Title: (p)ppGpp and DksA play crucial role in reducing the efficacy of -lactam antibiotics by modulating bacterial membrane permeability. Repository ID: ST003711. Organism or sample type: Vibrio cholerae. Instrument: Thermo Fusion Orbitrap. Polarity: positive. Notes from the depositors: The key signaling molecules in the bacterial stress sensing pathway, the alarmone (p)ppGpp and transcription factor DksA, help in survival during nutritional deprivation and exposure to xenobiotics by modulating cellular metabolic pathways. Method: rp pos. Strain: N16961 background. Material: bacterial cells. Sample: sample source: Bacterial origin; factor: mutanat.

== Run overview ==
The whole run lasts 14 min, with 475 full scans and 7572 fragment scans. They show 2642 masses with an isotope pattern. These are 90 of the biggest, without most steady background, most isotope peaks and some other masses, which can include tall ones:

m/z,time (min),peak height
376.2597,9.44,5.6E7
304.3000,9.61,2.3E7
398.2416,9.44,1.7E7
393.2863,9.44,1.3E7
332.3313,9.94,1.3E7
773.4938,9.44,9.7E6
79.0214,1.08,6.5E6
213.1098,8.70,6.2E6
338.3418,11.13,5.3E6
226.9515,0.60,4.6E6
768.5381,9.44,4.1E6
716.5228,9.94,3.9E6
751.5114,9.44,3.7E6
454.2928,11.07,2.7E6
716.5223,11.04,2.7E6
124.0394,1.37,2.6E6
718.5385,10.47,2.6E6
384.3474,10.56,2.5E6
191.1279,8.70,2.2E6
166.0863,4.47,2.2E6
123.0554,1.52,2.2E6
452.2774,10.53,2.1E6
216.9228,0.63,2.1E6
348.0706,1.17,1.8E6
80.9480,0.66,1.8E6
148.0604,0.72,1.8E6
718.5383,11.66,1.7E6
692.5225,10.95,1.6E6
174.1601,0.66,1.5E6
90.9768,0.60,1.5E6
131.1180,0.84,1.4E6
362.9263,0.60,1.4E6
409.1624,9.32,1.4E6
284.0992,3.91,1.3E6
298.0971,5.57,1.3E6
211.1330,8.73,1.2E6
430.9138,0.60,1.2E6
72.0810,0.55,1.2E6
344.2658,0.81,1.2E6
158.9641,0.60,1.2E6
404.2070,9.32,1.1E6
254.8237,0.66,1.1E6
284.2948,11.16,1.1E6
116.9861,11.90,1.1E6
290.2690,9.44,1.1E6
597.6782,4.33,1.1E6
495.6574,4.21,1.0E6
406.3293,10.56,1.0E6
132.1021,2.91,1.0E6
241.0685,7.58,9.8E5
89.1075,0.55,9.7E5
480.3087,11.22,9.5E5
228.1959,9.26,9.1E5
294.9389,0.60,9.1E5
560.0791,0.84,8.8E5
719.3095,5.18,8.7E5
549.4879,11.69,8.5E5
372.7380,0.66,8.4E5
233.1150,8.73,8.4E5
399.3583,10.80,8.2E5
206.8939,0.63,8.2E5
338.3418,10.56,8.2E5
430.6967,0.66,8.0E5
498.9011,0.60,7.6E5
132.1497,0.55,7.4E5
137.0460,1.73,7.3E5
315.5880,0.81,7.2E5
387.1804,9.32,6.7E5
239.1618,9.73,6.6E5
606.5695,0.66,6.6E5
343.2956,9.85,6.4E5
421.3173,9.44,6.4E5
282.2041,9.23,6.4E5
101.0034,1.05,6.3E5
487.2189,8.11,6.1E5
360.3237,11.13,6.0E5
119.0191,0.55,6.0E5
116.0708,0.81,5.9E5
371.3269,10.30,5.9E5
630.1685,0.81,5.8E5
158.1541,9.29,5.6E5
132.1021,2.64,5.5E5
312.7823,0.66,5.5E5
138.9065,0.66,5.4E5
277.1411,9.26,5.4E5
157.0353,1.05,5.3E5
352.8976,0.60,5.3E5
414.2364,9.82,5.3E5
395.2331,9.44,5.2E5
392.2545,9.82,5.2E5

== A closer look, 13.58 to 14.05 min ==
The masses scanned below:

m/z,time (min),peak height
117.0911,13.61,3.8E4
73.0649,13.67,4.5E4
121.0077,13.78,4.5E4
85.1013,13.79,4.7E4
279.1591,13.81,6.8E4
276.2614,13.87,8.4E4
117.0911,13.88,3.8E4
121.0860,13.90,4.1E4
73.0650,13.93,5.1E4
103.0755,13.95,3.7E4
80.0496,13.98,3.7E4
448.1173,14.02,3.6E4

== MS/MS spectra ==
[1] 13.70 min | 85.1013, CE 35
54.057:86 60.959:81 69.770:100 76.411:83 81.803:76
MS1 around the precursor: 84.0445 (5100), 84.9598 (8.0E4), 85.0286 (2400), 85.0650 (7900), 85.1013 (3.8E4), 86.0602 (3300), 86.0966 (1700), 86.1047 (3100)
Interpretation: Ion formula C6H13+; adduct and structure open. This scan alone may not settle the call. Much of the strong signal is not assigned to this ion. The spectrum may be mixed.

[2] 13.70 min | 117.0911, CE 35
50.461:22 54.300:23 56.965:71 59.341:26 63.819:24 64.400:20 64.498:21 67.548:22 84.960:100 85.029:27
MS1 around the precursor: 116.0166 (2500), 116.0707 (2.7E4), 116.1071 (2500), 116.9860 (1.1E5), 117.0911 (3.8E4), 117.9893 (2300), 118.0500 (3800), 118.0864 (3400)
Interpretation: Ion formula probably C6H13O2+. This scan alone may not settle the call. Much of the strong signal is not assigned to this ion. The spectrum may be mixed.

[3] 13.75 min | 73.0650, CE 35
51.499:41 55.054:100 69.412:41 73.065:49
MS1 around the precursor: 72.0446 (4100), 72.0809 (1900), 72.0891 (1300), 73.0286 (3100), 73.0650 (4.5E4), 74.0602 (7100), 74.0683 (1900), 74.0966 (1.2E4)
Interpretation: Likely formula C4H8O ([M+H]+, ion C4H9O+). This scan alone may not settle the call.
Fragment ions:
- m/z 55.054 C4H7+
- m/z 73.065 precursor
Candidates for C4H8O [M+H]+, with the chance of each:
- 2-methylpropanal, CC(C)C=O 23%
- Butanone, CCC(C)=O 16%
- Butanal, CCCC=O 14%
- something else 47%

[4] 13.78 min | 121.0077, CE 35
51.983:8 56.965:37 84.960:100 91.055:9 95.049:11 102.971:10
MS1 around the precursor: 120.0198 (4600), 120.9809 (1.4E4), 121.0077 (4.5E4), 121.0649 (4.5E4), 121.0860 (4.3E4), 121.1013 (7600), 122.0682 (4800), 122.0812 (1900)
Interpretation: Probably not a sample metabolite as such: calcium adduct ion, CaC4H5N2+. The spectrum may be mixed.

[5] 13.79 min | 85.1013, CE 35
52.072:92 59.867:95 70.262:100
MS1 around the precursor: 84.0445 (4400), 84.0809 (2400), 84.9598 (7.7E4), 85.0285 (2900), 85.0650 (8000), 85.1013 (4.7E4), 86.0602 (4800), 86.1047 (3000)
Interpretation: Ion formula probably C6H13+. This scan alone may not settle the call. Much of the strong signal is not assigned to this ion. The spectrum may be mixed.

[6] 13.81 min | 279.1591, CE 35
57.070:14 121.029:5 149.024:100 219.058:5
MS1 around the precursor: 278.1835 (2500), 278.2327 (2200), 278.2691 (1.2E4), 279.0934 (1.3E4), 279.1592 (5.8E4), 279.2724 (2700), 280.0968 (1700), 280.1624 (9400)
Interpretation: [M+H]+ of C16H22O4; probably Dibutyl phthalate, CCCCOC(=O)c1ccccc1C(=O)OCCCC or a near isomer. Likely class: Benzene and substituted derivatives.
Fragment ions:
- m/z 57.070 C4H9+
- m/z 121.029 C7H5O2+
- m/z 149.024 C8H5O3+

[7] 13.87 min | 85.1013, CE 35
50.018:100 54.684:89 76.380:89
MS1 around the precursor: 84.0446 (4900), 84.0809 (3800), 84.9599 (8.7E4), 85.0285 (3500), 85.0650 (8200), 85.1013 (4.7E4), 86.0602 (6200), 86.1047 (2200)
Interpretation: Ion formula probably C6H13+. This scan alone may not settle the call. Much of the strong signal is not assigned to this ion. The spectrum may be mixed.

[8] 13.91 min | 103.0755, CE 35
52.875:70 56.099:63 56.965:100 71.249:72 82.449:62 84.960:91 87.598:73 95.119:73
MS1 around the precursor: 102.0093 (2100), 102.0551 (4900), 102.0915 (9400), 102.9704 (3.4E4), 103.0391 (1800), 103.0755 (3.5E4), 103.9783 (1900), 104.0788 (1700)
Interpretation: Likely formula C5H10O2 ([M+H]+, ion C5H11O2+). Much of the strong signal is not assigned to this ion. The spectrum may be mixed.

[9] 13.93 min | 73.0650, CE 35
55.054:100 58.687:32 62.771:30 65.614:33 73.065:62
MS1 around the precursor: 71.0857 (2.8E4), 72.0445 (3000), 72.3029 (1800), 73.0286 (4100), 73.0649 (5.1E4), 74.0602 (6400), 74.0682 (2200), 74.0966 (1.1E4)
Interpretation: Likely formula C4H8O ([M+H]+, ion C4H9O+). This scan alone may not settle the call.
Fragment ions:
- m/z 55.054 C4H7+
- m/z 73.065 precursor
Candidates for C4H8O [M+H]+, with the chance of each:
- Butanone, CCC(C)=O 42%
- 2-methylpropanal, CC(C)C=O 10%
- something else 48%

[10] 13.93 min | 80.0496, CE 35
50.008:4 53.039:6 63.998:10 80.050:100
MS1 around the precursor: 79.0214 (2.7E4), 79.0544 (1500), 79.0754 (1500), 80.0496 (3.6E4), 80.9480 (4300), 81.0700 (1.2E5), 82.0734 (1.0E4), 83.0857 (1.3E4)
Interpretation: Ion formula probably C5H6N+.

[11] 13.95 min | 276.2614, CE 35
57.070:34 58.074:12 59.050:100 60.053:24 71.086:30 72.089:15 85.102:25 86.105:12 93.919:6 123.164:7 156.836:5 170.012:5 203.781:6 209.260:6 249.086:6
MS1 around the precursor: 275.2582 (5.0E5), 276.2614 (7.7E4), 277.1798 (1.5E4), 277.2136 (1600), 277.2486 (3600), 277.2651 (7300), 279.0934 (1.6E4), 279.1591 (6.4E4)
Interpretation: Likely formula C16H34O3 ([M+H]+, ion C16H35O3+). The selected precursor is its M+1 isotope peak.

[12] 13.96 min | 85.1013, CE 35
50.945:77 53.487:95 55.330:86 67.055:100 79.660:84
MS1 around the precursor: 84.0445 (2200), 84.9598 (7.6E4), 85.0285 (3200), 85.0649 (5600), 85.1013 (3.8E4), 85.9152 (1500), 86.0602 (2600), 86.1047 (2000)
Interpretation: Ion formula C6H13+; adduct and structure open. This scan alone may not settle the call. Much of the strong signal is not assigned to this ion. The spectrum may be mixed.

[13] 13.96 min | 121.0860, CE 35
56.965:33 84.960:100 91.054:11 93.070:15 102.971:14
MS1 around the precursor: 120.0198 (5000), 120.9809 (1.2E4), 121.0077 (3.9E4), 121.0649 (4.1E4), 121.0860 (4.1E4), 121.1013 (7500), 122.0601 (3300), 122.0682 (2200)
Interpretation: Ion formula probably C5H13O3+. This scan alone may not settle the call. Much of the strong signal is not assigned to this ion. The spectrum may be mixed.

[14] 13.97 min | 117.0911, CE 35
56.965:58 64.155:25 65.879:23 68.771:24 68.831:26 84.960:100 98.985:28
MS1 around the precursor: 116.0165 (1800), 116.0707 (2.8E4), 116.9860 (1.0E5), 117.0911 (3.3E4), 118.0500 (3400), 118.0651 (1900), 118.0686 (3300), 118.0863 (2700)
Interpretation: Ion formula probably C6H13O2+. Much of the strong signal is not assigned to this ion. The spectrum may be mixed.

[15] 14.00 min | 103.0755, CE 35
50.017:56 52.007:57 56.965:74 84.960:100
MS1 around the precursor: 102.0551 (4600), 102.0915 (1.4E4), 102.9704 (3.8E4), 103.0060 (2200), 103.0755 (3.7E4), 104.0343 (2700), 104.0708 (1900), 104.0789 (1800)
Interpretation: Likely formula C5H10O2 ([M+H]+, ion C5H11O2+). Much of the strong signal is not assigned to this ion. The spectrum may be mixed.

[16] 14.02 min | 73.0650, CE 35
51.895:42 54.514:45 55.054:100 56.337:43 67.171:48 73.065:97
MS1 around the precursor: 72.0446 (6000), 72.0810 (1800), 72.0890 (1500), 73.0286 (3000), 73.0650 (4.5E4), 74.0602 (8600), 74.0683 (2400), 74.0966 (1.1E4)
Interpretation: Ion formula C4H9O+; adduct and structure open. This scan alone may not settle the call.

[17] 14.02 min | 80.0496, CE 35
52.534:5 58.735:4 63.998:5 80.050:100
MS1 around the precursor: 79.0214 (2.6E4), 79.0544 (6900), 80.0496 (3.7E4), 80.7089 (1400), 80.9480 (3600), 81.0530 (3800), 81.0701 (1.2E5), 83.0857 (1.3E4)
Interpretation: Ion formula C5H6N+; adduct and structure open. This scan alone may not settle the call.

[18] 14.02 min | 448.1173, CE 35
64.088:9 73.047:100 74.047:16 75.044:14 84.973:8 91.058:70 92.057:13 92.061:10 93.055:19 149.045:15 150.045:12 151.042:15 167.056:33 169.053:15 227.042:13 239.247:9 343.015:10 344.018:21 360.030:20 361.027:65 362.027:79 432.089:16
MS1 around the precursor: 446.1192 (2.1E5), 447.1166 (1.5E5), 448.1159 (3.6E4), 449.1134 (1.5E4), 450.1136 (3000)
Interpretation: Likely metal adduct ion.

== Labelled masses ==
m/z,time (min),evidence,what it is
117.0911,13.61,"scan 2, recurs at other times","tentatively C6H13O2+ (the spectrum may be mixed) (perhaps background, or a peak's tail)"
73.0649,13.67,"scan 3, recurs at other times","probably C4H8O [M+H]+ (perhaps background, or a peak's tail)"
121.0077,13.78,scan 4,probably a calcium adduct ion
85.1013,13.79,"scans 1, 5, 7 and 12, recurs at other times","probably C6H13+ (the spectrum may be mixed) (perhaps background, or a peak's tail)"
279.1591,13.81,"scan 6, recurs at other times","likely Dibutyl phthalate or an isomer, C16H22O4 [M+H]+, usually a lab contaminant (perhaps background, or a peak's tail)"
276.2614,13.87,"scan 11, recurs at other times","perhaps an isotope peak of C16H35O3+ (perhaps background, or a peak's tail)"
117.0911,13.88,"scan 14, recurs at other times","tentatively C6H13O2+ (the spectrum may be mixed) (perhaps background, or a peak's tail)"
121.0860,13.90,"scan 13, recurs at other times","tentatively C5H13O3+ (the spectrum may be mixed) (perhaps background, or a peak's tail)"
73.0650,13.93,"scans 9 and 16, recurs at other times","probably C4H8O [M+H]+ (perhaps background, or a peak's tail)"
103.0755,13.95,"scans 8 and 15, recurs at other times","probably C5H10O2 [M+H]+ (the spectrum may be mixed) (perhaps background, or a peak's tail)"
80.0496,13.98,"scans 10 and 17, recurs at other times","tentatively C5H6N+ (perhaps background, or a peak's tail)"
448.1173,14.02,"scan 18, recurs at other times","probably a metal adduct ion (perhaps background, or a peak's tail)"